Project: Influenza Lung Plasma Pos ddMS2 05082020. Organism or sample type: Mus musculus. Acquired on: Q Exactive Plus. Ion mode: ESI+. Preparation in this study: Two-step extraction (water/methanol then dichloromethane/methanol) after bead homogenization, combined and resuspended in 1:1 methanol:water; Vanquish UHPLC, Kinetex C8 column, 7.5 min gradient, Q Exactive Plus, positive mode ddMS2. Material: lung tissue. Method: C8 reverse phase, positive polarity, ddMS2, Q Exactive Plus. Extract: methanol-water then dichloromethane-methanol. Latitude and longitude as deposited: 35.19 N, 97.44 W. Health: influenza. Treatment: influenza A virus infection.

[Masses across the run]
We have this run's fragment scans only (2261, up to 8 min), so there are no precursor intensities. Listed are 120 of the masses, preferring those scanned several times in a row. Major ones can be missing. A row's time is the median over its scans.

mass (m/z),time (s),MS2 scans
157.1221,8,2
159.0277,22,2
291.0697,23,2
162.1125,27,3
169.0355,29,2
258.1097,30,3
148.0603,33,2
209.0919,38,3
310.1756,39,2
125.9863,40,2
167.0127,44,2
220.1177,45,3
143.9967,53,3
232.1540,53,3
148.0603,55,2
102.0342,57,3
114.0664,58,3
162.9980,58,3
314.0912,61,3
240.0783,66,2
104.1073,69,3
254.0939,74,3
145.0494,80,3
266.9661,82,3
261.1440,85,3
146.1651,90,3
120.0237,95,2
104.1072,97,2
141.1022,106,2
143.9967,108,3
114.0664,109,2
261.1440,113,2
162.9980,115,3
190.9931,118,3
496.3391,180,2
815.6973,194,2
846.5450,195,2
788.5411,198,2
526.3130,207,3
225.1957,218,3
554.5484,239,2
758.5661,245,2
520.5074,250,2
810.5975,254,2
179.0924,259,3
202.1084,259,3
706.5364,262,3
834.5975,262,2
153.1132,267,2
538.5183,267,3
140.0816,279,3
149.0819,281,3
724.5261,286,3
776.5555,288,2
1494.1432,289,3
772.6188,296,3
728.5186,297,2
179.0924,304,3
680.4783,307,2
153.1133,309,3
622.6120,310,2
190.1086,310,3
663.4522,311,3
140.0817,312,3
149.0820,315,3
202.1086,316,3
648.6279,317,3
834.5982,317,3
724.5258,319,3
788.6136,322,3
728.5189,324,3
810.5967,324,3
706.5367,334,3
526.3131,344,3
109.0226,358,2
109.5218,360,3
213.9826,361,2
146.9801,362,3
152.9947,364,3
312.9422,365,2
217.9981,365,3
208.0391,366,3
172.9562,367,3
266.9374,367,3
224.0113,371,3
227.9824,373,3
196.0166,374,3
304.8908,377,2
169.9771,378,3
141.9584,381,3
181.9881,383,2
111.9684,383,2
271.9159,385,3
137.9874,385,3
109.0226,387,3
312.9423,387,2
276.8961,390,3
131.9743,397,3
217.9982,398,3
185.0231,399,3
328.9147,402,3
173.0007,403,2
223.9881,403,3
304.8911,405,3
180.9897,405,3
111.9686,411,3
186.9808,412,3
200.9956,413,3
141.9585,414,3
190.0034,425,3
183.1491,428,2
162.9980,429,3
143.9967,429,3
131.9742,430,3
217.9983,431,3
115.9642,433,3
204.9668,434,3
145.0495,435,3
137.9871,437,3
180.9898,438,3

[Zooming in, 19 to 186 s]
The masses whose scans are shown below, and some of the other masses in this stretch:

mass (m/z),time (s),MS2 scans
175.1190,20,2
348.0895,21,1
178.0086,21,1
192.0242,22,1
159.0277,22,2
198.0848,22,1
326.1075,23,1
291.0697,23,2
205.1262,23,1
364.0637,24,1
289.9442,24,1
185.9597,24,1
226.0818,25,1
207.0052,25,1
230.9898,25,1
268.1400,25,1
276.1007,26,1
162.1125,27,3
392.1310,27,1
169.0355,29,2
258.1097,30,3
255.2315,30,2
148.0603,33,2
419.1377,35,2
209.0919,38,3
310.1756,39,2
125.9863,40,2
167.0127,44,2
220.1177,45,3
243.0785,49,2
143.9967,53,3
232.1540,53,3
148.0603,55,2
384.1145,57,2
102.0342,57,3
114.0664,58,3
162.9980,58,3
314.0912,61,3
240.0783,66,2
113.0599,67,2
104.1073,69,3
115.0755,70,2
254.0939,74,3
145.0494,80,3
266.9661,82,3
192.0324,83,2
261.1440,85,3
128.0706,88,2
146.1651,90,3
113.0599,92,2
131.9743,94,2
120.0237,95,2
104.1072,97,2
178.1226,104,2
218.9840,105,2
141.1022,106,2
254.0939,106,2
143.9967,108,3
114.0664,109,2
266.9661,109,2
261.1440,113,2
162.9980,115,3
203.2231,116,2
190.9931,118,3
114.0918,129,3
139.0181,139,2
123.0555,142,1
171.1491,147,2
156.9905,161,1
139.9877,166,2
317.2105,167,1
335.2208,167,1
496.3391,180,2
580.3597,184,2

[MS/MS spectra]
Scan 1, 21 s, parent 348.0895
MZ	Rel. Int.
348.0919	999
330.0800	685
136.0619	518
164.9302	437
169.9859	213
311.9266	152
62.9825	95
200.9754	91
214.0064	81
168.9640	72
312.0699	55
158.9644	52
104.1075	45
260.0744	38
Likely N-Glycolylneuraminic acid, O=C(CO)NC1C(O)CC(O)(C(=O)O)OC1C(O)C(O)CO (C11H19NO10, [M+Na]+). Likely class: Organooxygen compounds.
Annotated peaks: 104.1075 C5H14NO+; 136.0619 C4H10NO4+; 260.0744 C8H15NNaO7+ (C3H4O3 lost); 330.0800 C11H17NNaO9+ (H2O lost); 348.0919 C11H19NNaO10+ (precursor)
Ranked candidates for C11H19NO10 [M+Na]+: N-Glycolylneuraminic acid, O=C(CO)NC1C(O)CC(O)(C(=O)O)OC1C(O)C(O)CO, p=0.82; other, p=0.18

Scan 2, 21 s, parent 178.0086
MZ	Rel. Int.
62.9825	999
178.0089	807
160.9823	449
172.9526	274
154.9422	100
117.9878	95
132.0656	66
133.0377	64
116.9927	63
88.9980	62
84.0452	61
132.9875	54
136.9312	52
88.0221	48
Reads as inorganic or metal-containing ion. A better scan would help confirm this.

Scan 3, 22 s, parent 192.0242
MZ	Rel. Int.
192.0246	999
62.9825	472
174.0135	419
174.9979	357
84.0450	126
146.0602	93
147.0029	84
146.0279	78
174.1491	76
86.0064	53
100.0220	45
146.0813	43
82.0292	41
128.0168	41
Losses from the precursor: NH3 to 174.9979, CH3NO to 147.0029, C5H7NO3 to 62.9825.

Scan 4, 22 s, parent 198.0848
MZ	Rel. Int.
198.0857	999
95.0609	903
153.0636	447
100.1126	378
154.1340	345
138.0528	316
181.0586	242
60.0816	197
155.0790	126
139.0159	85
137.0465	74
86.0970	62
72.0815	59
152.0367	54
Likely Citrulline, NC(=O)NCCCC(N)C(=O)O (C6H13N3O3, [M+Na]+).
Annotated peaks: 60.0816 C3H10N+; 72.0815 C4H10N+; 86.0970 C5H12N+; 95.0609 C5H7N2+; 138.0528 C5H9NNaO2+ (CH4N2O lost); 153.0636 C5H10N2NaO2+ (CH3NO lost); 155.0790 C5H12N2NaO2+ (HNCO lost); 181.0586 C6H10N2NaO3+ (NH3 lost); 198.0857 C6H13N3NaO3+ (precursor)
Ranked candidates for C6H13N3O3 [M+Na]+: Citrulline, NC(=O)NCCCC(N)C(=O)O, p=0.84; other, p=0.16

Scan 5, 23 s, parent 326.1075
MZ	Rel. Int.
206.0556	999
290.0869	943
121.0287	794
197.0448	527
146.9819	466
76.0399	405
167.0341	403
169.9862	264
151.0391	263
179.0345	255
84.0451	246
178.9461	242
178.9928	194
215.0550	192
Elutes with scan 1, and together they fit one molecule, C11H19NO10, as [M+Na]+ there and [M+H]+ here. [M+H]+ of C11H19NO10; best candidate, uncertain: N-Glycolylneuraminic acid, O=C(CO)NC1C(O)CC(O)(C(=O)O)OC1C(O)C(O)CO. Likely class: Organooxygen compounds.
Annotated peaks: 76.0399 C2H6NO2+; 84.0451 C4H6NO+; 121.0287 C7H5O2+; 151.0391 C8H7O3+; 167.0341 C8H7O4+; 179.0345 C9H7O4+; 197.0448 C9H9O5+; 215.0550 C9H11O6+
Ranked candidates for C11H19NO10 [M+H]+: N-Glycolylneuraminic acid, O=C(CO)NC1C(O)CC(O)(C(=O)O)OC1C(O)C(O)CO, p=0.60; O=C(CO)NC1(O)C(O)CC(C(=O)O)OC1C(O)C(O)CO, p=0.07; NC1C(O)CC(OC(=O)CO)(C(=O)O)OC1C(O)C(O)CO, p=0.05; O=C(CO)NC(C(O)CC(=O)C(=O)O)C(O)C(O)C(O)CO, p=0.05; O=C(CO)NC1C(O)CC(O)(C(=O)O)OC(C(O)CO)C1O, p=0.05; other, p=0.18

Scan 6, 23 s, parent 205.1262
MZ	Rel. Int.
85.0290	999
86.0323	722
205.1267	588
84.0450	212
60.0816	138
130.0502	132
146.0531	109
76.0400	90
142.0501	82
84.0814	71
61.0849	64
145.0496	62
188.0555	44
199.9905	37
Composition C9H18NO4+; not identified further. What was isolated is the M+1 isotope of that ion.

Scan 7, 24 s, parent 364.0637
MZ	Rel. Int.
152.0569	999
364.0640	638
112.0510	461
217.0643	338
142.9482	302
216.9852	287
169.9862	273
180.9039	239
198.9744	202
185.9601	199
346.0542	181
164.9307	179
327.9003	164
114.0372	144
Comes out with scan 1, and together they fit one molecule, C11H19NO10, as [M+Na]+ there and [M+K]+ here. That would make the ion C11H19KNO10+.

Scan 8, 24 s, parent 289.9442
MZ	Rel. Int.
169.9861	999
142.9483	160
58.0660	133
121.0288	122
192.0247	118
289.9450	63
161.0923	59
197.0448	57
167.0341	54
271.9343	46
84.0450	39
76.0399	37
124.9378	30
By mass alone: 58.0660 C3H8N+.

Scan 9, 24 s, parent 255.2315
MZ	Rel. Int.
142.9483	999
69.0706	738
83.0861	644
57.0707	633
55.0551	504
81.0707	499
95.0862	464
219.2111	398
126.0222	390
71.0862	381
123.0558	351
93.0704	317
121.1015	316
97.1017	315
Composition C16H31O2+; not identified further. Likely class: Fatty Acyls.
Annotated peaks: 55.0551 C4H7+; 57.0707 C4H9+; 69.0706 C5H9+; 71.0862 C5H11+; 81.0707 C6H9+; 83.0861 C6H11+; 93.0704 C7H9+; 95.0862 C7H11+; 97.1017 C7H13+; 121.1015 C9H13+; 219.2111 C16H27+ (2 H2O lost)

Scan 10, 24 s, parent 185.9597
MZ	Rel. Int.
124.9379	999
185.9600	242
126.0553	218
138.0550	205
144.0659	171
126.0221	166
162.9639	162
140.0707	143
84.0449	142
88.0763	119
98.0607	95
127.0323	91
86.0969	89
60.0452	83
Unassigned.

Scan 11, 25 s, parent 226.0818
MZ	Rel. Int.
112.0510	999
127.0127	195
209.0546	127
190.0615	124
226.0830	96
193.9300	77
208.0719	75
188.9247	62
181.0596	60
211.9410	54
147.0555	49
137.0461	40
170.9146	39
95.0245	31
Ion formula probably C9H12N3O4+.
Annotated peaks: 112.0510 C4H6N3O+; 147.0555 C8H7N2O+ (CH5NO3 lost); 190.0615 C9H8N3O2+ (2 H2O lost); 208.0719 C9H10N3O3+ (H2O lost); 226.0830 C9H12N3O4+ (precursor)
Ranked candidates for C9H11N3O4 [M+H]+: N=c1ccn2c(n1)OC1C(CO)C(O)OC12, p=0.07; Ancitabine, N=c1ccn2c(n1)OC1C(O)C(CO)OC12, p=0.06; 3'-deoxy-3',4'-didehydro-cytidine, Nc1ccn(C2OC(CO)=CC2O)c(=O)n1, p=0.05; N=c1ccn2c(n1)OCC1C(O)C(O)OC12, p=0.05; other, p=0.77

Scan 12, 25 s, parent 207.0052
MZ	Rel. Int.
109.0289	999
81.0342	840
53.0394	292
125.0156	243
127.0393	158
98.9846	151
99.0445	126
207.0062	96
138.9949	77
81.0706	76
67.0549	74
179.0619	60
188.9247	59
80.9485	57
Ion formula probably C6H8O6P+. Another ion of the same compound would help confirm this.
Annotated peaks: 53.0394 C4H5+; 67.0549 C5H7+; 81.0342 C5H5O+; 98.9846 H4O4P+; 99.0445 C5H7O2+; 109.0289 C6H5O2+ (H3PO4 lost); 127.0393 C6H7O3+ (HPO3 lost); 207.0062 C6H8O6P+ (precursor)

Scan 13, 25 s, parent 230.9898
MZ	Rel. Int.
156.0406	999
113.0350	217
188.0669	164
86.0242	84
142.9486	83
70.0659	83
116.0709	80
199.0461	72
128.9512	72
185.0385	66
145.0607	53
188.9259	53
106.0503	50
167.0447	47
Ion formula probably C6H8KO7+. Another ion of the same compound would help confirm this. Some main peaks are unassigned, so the spectrum may be mixed.

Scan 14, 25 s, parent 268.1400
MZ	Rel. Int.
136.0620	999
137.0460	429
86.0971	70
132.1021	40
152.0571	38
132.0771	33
Ion C11H18N5O3+, likely [M+H]+ of C11H17N5O3; structure open. A better scan would help confirm this.
Annotated peaks: 86.0971 C5H12N+; 132.1021 C6H14NO2+; 136.0620 C5H6N5+; 137.0460 C5H5N4O+

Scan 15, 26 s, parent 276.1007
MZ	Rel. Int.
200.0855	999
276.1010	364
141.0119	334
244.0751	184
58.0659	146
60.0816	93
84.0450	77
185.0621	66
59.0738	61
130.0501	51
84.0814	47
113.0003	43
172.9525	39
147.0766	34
Formula candidates: C10H18N3O4S+, score 0.61. The first would be C10H17N3O4S as [M+H]+. Under C10H18N3O4S+: assigned product ions: 244.0751 C9H14N3O3S+, 200.0855 C8H14N3OS+, 141.0119 C5H5N2OS+, 130.0501 C5H8NO3+, 84.0814 C5H10N+, 84.0450 C4H6NO+, 60.0816 C3H10N+, 58.0659 C3H8N+. Losses from the precursor: CH4O to 244.0751.

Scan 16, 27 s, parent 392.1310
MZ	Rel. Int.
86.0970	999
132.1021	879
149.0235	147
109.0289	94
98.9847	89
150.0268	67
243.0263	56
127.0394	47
Formula candidates: C17H23NNaO8+, score 0.19. By mass alone: 109.0289 C6H5O2+, 86.0970 C5H12N+.

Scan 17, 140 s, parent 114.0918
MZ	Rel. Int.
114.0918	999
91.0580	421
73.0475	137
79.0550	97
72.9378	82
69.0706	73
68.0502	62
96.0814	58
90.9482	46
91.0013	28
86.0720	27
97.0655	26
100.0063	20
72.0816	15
Ion C6H12NO+, likely [M+H]+ of C6H11NO; structure open.

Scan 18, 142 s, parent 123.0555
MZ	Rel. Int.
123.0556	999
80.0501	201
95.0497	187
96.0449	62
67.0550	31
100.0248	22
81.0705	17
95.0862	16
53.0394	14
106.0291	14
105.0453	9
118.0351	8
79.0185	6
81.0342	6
Tentatively Nicotinamide, NC(=O)c1cccnc1 or a related isomer (C6H6N2O, [M+H]+). Likely class: Pyridines and derivatives.
Annotated peaks: 53.0394 C4H5+ (C2H2N2O lost); 67.0550 C5H7+ (CN2O lost); 80.0501 C5H6N+ (HNCO lost); 96.0449 C5H6NO+ (HCN lost); 105.0453 C6H5N2+ (H2O lost); 106.0291 C6H4NO+ (NH3 lost); 123.0556 C6H7N2O+ (precursor)
Ranked candidates for C6H6N2O [M+H]+: Nicotinamide, NC(=O)c1cccnc1, p=0.48; other, p=0.52

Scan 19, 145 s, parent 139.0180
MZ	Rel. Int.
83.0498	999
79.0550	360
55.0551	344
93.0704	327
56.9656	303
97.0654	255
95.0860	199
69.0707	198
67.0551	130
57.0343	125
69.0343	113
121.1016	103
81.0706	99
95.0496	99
Reads as calcium adduct ion (CaC4H7N2O+). A better scan would help confirm this.

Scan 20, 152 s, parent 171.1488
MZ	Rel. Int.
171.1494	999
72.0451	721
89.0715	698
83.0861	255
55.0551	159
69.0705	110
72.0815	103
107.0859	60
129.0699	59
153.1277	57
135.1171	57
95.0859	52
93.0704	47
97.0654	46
Ion C9H19N2O+, likely [M+H]+ of C9H18N2O; structure open.
Annotated peaks: 55.0551 C4H7+; 69.0705 C5H9+; 72.0451 C3H6NO+ (C6H13N lost); 72.0815 C4H10N+ (C5H9NO lost); 83.0861 C6H11+ (C3H8N2O lost); 89.0715 C3H9N2O+ (C6H10 lost); 93.0704 C7H9+; 95.0859 C7H11+ (C2H8N2O lost); 97.0654 C6H9O+ (C3H10N2 lost); 107.0859 C8H11+; 171.1494 C9H19N2O+ (precursor)
Ranked candidates for C9H18N2O [M+H]+: 3-Cyclohexyl-1,1-dimethylurea, CN(C)C(=O)NC1CCCCC1, p=0.38; other, p=0.62

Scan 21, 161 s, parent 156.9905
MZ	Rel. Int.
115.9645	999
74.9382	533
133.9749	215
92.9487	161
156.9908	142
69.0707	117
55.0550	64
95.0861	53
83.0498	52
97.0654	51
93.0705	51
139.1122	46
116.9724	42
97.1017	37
Reads as inorganic or metal-containing ion.

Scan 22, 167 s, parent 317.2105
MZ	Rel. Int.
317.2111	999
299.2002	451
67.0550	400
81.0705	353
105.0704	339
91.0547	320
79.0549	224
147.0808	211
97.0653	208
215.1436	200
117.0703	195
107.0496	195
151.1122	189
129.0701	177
Composition C20H29O3+; not identified further.
Annotated peaks: 67.0550 C5H7+; 79.0549 C6H7+; 81.0705 C6H9+; 91.0547 C7H7+; 97.0653 C6H9O+; 105.0704 C8H9+; 107.0496 C7H7O+; 117.0703 C9H9+; 129.0701 C10H9+; 147.0808 C10H11O+; 151.1122 C10H15O+; 215.1436 C15H19O+; 317.2111 C20H29O3+ (precursor)
Ranked candidates: prostaglandin J2, CCCCCC(O)C=CC1=C(C=CCCCCC(=O)O)CCC1=O as [M+H-H2O]+, p=0.11; CCCCC=CC=CC1=C(C=CCCCCC(=O)O)CCC1=O as [M+H]+, p=0.09; other, p=0.80

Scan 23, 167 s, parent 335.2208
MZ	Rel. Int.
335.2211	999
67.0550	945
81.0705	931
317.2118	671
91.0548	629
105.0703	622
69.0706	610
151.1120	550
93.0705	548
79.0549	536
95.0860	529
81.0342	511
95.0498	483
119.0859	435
Tentative: 7-hydroxy-1,4a-dimethyl-9-oxo-7-propan-2-yl-2,3,4,4b,5,6,10,10a-octahydrophenanthrene-1-carboxylic acid (C20H30O4, [M+H]+), CC(C)C1(O)C=C2C(=O)CC3C(C)(C(=O)O)CCCC3(C)C2CC1, or a close isomer. Alternative with the same formula: 14-deoxyandrographolide (C=C1CCC2C(C)(CO)C(O)CCC2(C)C1CCC1=CCOC1=O). Class: Prenol lipids.
Annotated peaks: 67.0550 C5H7+; 69.0706 C5H9+; 79.0549 C6H7+; 81.0705 C6H9+; 91.0548 C7H7+; 93.0705 C7H9+; 95.0498 C6H7O+; 95.0860 C7H11+; 105.0703 C8H9+; 119.0859 C9H11+; 335.2211 C20H31O4+ (precursor)

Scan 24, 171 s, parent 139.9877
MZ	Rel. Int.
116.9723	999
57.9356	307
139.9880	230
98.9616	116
Reads as inorganic or metal-containing ion. A better scan would help confirm this.

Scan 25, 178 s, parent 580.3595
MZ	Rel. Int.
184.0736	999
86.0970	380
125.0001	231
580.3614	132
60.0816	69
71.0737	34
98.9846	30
Ion C28H55NO9P+, likely [M+H]+ of C28H54NO9P; structure open.
Annotated peaks: 60.0816 C3H10N+; 86.0970 C5H12N+; 125.0001 C2H6O4P+; 184.0736 C5H15NO4P+; 580.3614 C28H55NO9P+ (precursor)

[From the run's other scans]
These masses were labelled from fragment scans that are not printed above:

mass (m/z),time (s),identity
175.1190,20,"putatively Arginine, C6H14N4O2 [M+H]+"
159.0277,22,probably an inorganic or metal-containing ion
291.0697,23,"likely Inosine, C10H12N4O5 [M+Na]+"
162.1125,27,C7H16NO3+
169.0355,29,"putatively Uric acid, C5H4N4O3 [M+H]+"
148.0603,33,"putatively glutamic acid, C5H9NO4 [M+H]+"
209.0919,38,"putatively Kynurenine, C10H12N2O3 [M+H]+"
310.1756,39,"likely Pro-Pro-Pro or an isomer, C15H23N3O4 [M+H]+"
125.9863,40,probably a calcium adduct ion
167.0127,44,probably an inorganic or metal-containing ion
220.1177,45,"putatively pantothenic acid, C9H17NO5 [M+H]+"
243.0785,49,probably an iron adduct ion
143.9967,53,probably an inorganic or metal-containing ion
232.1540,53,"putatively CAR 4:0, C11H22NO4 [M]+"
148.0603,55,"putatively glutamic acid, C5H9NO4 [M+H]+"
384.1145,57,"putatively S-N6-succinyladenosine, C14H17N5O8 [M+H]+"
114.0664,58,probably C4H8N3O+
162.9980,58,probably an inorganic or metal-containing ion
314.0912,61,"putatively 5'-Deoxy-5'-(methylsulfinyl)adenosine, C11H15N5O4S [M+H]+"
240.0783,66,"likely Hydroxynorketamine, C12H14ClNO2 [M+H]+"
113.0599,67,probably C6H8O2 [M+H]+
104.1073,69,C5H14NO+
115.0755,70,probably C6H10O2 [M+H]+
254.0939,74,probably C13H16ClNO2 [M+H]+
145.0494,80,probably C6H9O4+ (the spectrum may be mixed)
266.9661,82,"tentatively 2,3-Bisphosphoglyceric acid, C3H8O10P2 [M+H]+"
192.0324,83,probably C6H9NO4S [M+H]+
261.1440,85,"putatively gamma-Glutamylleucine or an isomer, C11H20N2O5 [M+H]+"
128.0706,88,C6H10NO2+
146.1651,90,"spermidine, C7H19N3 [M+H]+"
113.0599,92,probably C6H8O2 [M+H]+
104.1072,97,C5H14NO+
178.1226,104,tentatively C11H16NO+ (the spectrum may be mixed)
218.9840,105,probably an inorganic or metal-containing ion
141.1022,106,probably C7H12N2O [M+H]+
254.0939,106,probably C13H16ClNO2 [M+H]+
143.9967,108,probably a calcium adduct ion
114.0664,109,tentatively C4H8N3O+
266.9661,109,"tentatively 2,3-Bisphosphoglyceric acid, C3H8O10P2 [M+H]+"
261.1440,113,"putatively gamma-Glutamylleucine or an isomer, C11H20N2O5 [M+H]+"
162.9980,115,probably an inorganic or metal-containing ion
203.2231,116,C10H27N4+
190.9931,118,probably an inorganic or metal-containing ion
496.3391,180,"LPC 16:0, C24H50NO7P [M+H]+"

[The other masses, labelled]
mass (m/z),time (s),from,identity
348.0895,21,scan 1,"likely N-Glycolylneuraminic acid, C11H19NO10 [M+Na]+"
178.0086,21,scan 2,probably an inorganic or metal-containing ion
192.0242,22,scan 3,unlabelled
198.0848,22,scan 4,"likely Citrulline, C6H13N3O3 [M+Na]+"
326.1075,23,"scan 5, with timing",probably [M+H]+ of the molecule that gives 348.0895 (likely N-Glycolylneuraminic acid)
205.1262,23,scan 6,perhaps an isotope peak of C9H18NO4+
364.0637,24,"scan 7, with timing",probably [M+K]+ of the molecule that gives 348.0895 (likely N-Glycolylneuraminic acid)
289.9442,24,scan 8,unlabelled
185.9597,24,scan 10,unlabelled
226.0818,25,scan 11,tentatively C9H12N3O4+
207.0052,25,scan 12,tentatively C6H8O6P+
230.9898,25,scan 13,tentatively C6H8KO7+ (the spectrum may be mixed)
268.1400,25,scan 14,probably C11H17N5O3 [M+H]+
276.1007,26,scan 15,unlabelled
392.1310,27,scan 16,unlabelled
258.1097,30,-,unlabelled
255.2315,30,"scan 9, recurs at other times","C16H31O2+ (perhaps background, or a peak's tail)"
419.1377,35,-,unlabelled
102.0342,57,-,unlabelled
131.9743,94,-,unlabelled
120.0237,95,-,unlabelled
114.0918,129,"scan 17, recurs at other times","probably C6H11NO [M+H]+ (perhaps background, or a peak's tail)"
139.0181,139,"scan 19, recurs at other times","probably a calcium adduct ion (perhaps background, or a peak's tail)"
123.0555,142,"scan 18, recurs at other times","tentatively Nicotinamide or an isomer, C6H6N2O [M+H]+ (perhaps background, or a peak's tail)"
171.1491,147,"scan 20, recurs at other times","probably C9H18N2O [M+H]+ (perhaps background, or a peak's tail)"
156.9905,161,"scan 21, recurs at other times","probably an inorganic or metal-containing ion (perhaps background, or a peak's tail)"
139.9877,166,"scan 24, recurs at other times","probably an inorganic or metal-containing ion (perhaps background, or a peak's tail)"
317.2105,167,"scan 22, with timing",probably [M+H-H2O]+ of the molecule that gives 335.2208 (C20H30O4)
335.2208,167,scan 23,"tentatively 7-hydroxy-1,4a-dimethyl-9-oxo-7-propan-2-yl-2,3,4,4b,5,6,10,10a-octahydrophenanthrene-1-carboxylic acid or an isomer, C20H30O4 [M+H]+"
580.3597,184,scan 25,probably C28H54NO9P [M+H]+

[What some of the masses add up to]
- At 21 s, 3 masses probably come from one molecule, likely N-Glycolylneuraminic acid (C11H19NO10): 348.0895 [M+Na]+, 326.1075 [M+H]+ and 364.0637 [M+K]+.
- At 167 s, 2 masses probably come from one molecule, tentatively 7-hydroxy-1,4a-dimethyl-9-oxo-7-propan-2-yl-2,3,4,4b,5,6,10,10a-octahydrophenanthrene-1-carboxylic acid or an isomer (C20H30O4): 335.2208 [M+H]+ and 317.2105 [M+H-H2O]+.